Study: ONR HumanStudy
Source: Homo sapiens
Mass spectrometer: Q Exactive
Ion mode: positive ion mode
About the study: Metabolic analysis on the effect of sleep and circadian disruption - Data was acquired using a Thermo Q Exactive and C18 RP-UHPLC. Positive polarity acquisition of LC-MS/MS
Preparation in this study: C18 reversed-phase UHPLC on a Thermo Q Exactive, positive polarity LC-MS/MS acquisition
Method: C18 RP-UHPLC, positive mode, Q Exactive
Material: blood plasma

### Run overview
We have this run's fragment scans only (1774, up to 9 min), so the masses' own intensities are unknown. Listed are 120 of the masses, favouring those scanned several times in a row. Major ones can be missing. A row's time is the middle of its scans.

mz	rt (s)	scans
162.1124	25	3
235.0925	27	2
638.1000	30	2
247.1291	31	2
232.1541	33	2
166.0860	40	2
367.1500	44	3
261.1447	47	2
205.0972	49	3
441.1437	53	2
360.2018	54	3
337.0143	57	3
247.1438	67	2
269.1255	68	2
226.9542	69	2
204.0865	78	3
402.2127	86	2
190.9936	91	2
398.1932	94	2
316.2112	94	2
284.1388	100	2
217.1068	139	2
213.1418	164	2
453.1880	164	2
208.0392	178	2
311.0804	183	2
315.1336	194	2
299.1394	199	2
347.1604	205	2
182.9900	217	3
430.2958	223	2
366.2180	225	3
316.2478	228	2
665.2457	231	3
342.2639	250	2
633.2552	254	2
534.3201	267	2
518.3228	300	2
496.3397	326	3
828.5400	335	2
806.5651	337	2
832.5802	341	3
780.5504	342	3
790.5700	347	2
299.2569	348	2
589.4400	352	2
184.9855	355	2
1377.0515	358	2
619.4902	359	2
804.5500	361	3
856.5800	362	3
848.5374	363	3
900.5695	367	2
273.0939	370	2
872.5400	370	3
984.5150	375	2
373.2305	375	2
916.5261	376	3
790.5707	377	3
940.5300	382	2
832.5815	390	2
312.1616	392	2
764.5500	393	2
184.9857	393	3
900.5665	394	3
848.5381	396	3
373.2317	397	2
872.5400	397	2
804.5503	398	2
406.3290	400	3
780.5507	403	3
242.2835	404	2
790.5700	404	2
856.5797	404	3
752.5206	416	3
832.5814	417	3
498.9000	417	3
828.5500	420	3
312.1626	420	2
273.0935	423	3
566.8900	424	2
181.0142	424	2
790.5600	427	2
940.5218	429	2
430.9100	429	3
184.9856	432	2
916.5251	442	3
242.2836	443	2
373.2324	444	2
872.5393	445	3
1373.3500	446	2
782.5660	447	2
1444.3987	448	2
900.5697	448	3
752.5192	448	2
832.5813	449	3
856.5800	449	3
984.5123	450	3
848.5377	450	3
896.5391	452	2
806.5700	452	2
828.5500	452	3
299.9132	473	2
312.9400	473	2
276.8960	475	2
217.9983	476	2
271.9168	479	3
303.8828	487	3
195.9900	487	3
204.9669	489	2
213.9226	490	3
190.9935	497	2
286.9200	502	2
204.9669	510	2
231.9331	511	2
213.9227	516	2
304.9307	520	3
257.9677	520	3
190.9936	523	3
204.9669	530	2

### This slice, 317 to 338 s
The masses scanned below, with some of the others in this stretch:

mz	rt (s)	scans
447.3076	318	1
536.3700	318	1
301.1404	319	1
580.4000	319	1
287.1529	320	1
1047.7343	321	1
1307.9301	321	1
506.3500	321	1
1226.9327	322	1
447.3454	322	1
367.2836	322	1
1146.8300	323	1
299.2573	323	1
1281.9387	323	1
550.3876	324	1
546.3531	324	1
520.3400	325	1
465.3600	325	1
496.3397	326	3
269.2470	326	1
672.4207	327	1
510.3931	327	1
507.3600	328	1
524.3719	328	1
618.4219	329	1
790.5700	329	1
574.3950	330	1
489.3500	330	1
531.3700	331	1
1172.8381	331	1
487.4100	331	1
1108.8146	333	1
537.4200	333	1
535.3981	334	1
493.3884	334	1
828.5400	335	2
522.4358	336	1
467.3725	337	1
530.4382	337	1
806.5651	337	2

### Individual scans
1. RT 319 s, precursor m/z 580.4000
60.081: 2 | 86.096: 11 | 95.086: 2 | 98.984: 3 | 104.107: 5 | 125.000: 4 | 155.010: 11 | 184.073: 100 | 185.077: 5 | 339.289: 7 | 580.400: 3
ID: The ion is C29H59NO8P+. Confidence 1.00. Class: Glycerophospholipids.
Assigned peaks: 86.096: C5H12N+; 104.107: C5H14NO+; 155.010: C3H8O5P+; 184.073: C5H15NO4P+; 339.289: C21H39O3+; 580.400: C29H59NO8P+ precursor

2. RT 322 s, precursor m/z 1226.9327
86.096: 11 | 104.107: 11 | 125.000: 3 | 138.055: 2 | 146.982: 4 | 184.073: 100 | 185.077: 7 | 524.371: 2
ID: Low-mass fragments fit 104.107 C5H14NO+, 86.096 C5H12N+. No formula scored well. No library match.

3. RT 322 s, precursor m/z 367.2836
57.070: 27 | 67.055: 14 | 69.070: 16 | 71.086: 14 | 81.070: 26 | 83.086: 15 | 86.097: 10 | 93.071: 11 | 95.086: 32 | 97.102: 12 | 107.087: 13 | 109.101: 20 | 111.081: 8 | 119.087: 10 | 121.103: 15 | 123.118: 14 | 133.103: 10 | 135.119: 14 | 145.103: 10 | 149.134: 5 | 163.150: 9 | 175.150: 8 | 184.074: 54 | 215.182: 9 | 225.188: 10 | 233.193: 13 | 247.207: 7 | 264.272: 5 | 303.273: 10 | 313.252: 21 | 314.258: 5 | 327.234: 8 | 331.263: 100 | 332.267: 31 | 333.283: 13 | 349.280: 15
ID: Mass differences fit 2 H2O to 331.263, 3 H2O to 313.252. Low-mass fragments fit 111.081 C7H11O+, 109.101 C8H13+, 95.086 C7H11+, 93.071 C7H9+, 86.097 C5H12N+, 83.086 C6H11+, 81.070 C6H9+, 71.086 C5H11+, 69.070 C5H9+, 67.055 C5H7+, 57.070 C4H9+. No formula scored well. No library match.

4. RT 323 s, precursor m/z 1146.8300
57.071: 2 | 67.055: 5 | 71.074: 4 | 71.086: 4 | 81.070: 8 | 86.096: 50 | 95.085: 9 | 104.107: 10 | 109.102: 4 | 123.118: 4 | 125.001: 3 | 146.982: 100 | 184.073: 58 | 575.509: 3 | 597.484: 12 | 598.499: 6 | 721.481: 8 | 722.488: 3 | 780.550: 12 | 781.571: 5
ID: Low-mass fragments fit 104.107 C5H14NO+, 95.085 C7H11+, 86.096 C5H12N+, 81.070 C6H9+. No formula scored well. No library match.

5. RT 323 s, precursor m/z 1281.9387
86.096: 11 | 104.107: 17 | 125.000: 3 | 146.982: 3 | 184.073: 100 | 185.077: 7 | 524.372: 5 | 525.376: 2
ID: Low-mass fragments fit 104.107 C5H14NO+, 86.096 C5H12N+. Commonly read as 104.107 (choline), though other structures fit. No formula scored well. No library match.

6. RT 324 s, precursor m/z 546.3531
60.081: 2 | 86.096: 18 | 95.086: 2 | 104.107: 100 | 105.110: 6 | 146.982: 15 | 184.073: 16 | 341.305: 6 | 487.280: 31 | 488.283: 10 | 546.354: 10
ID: C26H54NNaO7P+; most likely C26H54NO7P as [M+Na]+. No structure assigned. Confidence 0.98. Class: Glycerophospholipids.
Assigned peaks: 86.096: C5H12N+; 104.107: C5H14NO+; 146.982: C2H5NaO4P+; 341.305: C21H41O3+; 487.280: C23H45NaO7P+; 546.354: C26H54NNaO7P+ precursor

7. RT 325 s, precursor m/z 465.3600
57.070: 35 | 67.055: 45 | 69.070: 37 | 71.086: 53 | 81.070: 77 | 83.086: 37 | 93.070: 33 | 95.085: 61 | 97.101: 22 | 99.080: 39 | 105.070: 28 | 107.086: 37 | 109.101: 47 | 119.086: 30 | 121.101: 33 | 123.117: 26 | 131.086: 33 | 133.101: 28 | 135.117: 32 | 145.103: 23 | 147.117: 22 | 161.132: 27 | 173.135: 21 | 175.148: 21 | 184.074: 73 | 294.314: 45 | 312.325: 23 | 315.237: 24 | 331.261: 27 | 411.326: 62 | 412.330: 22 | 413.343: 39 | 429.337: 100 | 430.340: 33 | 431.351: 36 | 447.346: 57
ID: Mass differences fit 3 H2O to 411.326. Low-mass fragments fit 161.132 C12H17+, 147.117 C11H15+, 135.117 C10H15+, 133.101 C10H13+, 131.086 C10H11+, 123.117 C9H15+, 121.101 C9H13+, 119.086 C9H11+, 109.101 C8H13+, 107.086 C8H11+, 105.070 C8H9+, 97.101 C7H13+, 95.085 C7H11+, 93.070 C7H9+, 83.086 C6H11+, 81.070 C6H9+, 71.086 C5H11+, 69.070 C5H9+, 67.055 C5H7+, 57.070 C4H9+. No formula scored well. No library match.

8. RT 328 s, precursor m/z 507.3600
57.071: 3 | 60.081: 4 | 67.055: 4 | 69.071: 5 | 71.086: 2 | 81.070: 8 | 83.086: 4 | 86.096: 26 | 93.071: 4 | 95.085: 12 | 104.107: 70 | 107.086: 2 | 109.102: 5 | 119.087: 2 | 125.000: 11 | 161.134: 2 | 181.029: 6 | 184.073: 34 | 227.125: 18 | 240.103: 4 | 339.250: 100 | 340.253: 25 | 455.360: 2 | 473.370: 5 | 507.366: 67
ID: Low-mass fragments fit 104.107 C5H14NO+, 95.085 C7H11+, 86.096 C5H12N+, 81.070 C6H9+. Commonly read as 104.107 (choline), though other structures fit. No formula scored well. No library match.

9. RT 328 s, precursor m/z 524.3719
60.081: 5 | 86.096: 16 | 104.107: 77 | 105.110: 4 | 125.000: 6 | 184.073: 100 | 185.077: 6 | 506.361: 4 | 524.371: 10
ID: Elutes with scan 6, and together they fit one molecule, C26H54NO7P, as [M+Na]+ there and [M+H]+ here. Lipid: LPC 18:0 (C26H54NO7P, [M+H]+).
Assigned peaks: 60.081: C3H10N+; 86.096: C5H12N+; 104.107: C5H14NO+; 125.000: C2H6O4P+; 184.073: C5H15NO4P+; 524.371: C26H55NO7P+ precursor

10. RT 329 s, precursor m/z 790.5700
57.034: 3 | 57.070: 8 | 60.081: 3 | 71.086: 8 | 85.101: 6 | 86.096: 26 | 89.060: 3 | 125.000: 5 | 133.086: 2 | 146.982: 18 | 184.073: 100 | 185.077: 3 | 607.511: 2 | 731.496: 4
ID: Ion formula probably C44H82NNaO7P+. Confidence 0.56. Class: Glycerophospholipids.
Assigned peaks: 57.070: C4H9+; 71.086: C5H11+; 85.101: C6H13+; 86.096: C5H12N+; 146.982: C2H5NaO4P+; 731.496: C41H73NaO7P+

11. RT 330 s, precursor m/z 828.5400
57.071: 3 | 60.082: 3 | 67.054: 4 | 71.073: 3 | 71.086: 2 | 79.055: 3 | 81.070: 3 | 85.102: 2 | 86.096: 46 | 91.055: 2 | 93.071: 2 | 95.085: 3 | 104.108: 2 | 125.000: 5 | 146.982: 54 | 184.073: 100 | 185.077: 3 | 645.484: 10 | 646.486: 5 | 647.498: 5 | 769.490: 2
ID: Ion formula probably C44H79NO11P+. A better scan would help confirm this. Confidence 0.72.
Assigned peaks: 86.096: C5H12N+; 125.000: C2H6O4P+; 184.073: C5H15NO4P+
Structure candidates for C44H78NO11P [M+H]+, most likely first: CCCCCC=CCC1C(=CC2OC2CCCC(=O)OC(COC(=O)CCCCCCCCCCCCCCC)COP(=O)([O-])OCC[N+](C)(C)C)C(=O)CC1O: 0.29; CCCCCCCCCCCCCCCC(=O)OCC(COP(=O)([O-])OCC[N+](C)(C)C)OC(=O)CCCC=CCC1OC1C=C1C(=O)CC(O)C1CCCCC: 0.03; not listed: 0.68

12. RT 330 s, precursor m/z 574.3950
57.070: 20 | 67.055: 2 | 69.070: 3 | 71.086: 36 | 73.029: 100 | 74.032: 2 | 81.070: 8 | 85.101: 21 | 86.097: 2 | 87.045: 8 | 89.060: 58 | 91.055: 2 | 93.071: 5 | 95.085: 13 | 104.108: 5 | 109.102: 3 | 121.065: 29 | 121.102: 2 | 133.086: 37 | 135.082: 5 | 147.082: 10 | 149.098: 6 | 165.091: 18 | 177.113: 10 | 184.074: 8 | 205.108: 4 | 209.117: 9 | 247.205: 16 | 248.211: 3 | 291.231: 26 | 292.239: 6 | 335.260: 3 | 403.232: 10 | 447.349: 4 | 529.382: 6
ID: [M+NH4]+ of C30H52O9; a weak lead is CCCCCCCCCc1ccc(OCCOCCOCCOCCOCCOCCOCCC(=O)O)cc1 or something close to it. Confidence 0.52.
Assigned peaks: 57.070: C4H9+; 71.086: C5H11+; 73.029: C3H5O2+; 81.070: C6H9+; 85.101: C6H13+; 87.045: C4H7O2+; 89.060: C4H9O2+; 93.071: C7H9+; 95.085: C7H11+; 121.065: C8H9O+; 133.086: C6H13O3+; 165.091: C10H13O2+; 177.113: C8H17O4+; 209.117: C12H17O3+; 247.205: C17H27O+; 291.231: C19H31O2+; 403.232: C20H35O8+; 447.349: C28H47O4+
Structure candidates for C30H52O9 [M+NH4]+, most likely first: CCCCCCCCCc1ccc(OCCOCCOCCOCCOCCOCCOCCC(=O)O)cc1: 0.21; CCCCCCCCCc1ccc(OCCOCCOCCOCCOCCOCCOCCOC=O)cc1 (in silico): 0.05; not listed: 0.74

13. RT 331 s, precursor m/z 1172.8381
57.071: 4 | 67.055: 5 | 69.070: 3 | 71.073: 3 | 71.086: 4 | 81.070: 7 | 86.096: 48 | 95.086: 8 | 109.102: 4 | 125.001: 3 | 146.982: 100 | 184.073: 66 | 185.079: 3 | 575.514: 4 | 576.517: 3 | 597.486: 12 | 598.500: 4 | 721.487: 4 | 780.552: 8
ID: Low-mass fragments fit 95.086 C7H11+, 86.096 C5H12N+, 81.070 C6H9+, 67.055 C5H7+. No formula scored well. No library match.

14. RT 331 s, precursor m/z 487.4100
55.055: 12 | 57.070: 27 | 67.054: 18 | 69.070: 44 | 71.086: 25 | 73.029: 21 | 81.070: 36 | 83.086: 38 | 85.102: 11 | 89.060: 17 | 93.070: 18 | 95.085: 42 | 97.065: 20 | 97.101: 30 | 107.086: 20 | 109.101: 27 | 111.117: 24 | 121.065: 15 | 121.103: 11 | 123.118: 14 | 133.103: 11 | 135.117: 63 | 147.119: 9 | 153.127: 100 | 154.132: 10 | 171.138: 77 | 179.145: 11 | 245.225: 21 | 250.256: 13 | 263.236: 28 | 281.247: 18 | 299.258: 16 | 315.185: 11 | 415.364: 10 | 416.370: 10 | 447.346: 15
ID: Tentative formulas, best first: C27H55N2O5+ 0.64. Top candidate: [M+NH4]+ of C27H51NO5. Assuming C27H55N2O5+: assigned ions: 299.258 C18H35O3+, 281.247 C18H33O2+, 263.236 C18H31O+, 245.225 C18H29+, 171.138 C10H19O2+, 153.127 C10H17O+, 135.117 C10H15+, 121.065 C8H9O+, 111.117 C8H15+, 109.101 C8H13+, 107.086 C8H11+, 97.101 C7H13+, 97.065 C6H9O+, 95.085 C7H11+, 93.070 C7H9+, 85.102 C6H13+, 83.086 C6H11+, 81.070 C6H9+, 73.029 C3H5O2+, 71.086 C5H11+, 69.070 C5H9+, 67.054 C5H7+, 57.070 C4H9+, 55.055 C4H7+. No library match.

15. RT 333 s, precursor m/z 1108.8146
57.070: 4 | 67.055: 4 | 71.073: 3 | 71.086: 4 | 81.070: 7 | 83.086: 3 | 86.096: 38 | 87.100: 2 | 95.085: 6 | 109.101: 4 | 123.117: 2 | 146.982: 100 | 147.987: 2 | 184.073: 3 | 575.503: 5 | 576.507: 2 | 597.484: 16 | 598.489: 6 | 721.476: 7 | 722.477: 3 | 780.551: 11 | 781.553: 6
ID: Low-mass fragments fit 95.085 C7H11+, 86.096 C5H12N+, 81.070 C6H9+. No formula scored well. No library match.

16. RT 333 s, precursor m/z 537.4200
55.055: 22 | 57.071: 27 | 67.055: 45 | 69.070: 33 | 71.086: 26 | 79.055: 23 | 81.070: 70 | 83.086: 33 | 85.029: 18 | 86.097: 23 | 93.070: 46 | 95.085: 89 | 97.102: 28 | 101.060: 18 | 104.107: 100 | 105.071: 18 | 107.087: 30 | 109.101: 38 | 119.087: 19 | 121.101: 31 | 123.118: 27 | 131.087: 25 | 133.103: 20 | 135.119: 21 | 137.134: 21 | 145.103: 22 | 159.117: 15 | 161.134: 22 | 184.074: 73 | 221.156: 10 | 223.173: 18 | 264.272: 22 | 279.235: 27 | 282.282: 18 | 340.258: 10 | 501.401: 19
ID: Low-mass fragments fit 159.117 C12H15+, 121.101 C9H13+, 109.101 C8H13+, 105.071 C8H9+, 104.107 C5H14NO+, 101.060 C5H9O2+, 97.102 C7H13+, 95.085 C7H11+, 93.070 C7H9+, 86.097 C5H12N+, 85.029 C4H5O2+, 83.086 C6H11+, 81.070 C6H9+, 79.055 C6H7+, 71.086 C5H11+, 69.070 C5H9+, 67.055 C5H7+, 57.071 C4H9+, 55.055 C4H7+. Commonly read as 104.107 (choline), though other structures fit. No formula scored well. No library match.

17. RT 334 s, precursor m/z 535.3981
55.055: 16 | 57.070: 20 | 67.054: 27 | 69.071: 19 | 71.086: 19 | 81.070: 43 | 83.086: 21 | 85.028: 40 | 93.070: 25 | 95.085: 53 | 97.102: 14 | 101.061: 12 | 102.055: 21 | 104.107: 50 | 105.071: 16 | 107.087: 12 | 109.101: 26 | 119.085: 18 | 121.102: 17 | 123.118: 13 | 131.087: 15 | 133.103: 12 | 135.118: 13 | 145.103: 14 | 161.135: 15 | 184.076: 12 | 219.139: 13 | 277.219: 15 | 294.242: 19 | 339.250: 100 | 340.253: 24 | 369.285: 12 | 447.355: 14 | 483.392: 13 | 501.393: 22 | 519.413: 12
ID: Low-mass fragments fit 119.085 C9H11+, 109.101 C8H13+, 105.071 C8H9+, 104.107 C5H14NO+, 102.055 C4H8NO2+, 101.061 C5H9O2+, 97.102 C7H13+, 95.085 C7H11+, 93.070 C7H9+, 85.028 C4H5O2+, 83.086 C6H11+, 81.070 C6H9+, 71.086 C5H11+, 69.071 C5H9+, 67.054 C5H7+, 57.070 C4H9+, 55.055 C4H7+. Commonly read as 104.107 (choline), though other structures fit. No formula scored well. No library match.

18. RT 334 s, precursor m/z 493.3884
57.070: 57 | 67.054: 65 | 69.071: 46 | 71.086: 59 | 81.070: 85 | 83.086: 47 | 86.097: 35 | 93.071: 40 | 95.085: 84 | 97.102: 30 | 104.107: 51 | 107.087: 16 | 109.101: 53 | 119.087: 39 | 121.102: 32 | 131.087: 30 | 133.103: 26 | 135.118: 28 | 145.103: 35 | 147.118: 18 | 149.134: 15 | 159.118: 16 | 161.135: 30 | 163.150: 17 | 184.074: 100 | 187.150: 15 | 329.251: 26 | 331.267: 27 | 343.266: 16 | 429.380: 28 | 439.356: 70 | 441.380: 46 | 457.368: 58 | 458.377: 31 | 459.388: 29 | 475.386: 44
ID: Mass differences fit 2 H2O to 457.368, 3 H2O to 439.356. Low-mass fragments fit 147.118 C11H15+, 109.101 C8H13+, 107.087 C8H11+, 104.107 C5H14NO+, 95.085 C7H11+, 93.071 C7H9+, 86.097 C5H12N+, 83.086 C6H11+, 81.070 C6H9+, 71.086 C5H11+, 69.071 C5H9+, 67.054 C5H7+, 57.070 C4H9+. Commonly read as 104.107 (choline), though other structures fit. No formula scored well. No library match.

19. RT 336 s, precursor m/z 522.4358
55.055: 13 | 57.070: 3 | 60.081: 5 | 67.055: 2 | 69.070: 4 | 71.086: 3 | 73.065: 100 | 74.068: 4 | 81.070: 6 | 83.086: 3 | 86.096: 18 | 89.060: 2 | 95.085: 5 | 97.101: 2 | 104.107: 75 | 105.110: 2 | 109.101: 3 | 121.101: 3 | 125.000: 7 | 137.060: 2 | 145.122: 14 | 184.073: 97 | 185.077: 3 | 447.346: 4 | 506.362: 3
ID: Low-mass fragments fit 104.107 C5H14NO+, 95.085 C7H11+, 86.096 C5H12N+, 81.070 C6H9+, 55.055 C4H7+. Commonly read as 104.107 (choline), though other structures fit. No formula scored well. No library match.

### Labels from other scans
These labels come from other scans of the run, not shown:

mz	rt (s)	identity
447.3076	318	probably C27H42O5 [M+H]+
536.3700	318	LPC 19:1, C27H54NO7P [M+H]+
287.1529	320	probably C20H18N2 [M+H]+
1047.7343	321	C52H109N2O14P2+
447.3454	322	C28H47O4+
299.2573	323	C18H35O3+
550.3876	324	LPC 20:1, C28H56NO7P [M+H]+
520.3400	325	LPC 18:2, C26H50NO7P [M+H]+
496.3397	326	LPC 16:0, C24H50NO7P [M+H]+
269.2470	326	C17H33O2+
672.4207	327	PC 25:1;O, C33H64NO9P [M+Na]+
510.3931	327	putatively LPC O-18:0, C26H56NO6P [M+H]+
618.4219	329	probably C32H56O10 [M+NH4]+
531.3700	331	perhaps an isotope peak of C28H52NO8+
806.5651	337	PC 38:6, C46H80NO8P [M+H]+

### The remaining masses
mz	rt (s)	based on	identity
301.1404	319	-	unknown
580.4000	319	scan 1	C29H59NO8P+
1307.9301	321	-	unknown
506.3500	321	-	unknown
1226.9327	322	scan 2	unknown
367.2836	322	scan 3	unknown
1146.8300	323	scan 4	unknown
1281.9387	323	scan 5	unknown
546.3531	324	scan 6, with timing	probably [M+Na]+ of the molecule that gives 524.3719 (LPC 18:0)
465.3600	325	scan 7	unknown
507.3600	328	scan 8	unknown
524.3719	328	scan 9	LPC 18:0, C26H54NO7P [M+H]+
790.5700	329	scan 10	tentatively C44H82NNaO7P+
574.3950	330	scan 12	tentatively CCCCCCCCCc1ccc(OCCOCCOCCOCCOCCOCCOCCC(=O)O)cc1 or an isomer, C30H52O9 [M+NH4]+, usually a lab contaminant
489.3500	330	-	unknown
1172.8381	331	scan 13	unknown
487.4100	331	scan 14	unknown
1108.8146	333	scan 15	unknown
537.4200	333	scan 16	unknown
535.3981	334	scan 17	unknown
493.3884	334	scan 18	unknown
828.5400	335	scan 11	tentatively C44H79NO11P+
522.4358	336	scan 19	unknown
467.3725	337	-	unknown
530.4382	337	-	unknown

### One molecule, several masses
- At 328 s, 2 masses probably come from one molecule, LPC 18:0 (C26H54NO7P): 524.3719 [M+H]+ and 546.3531 [M+Na]+.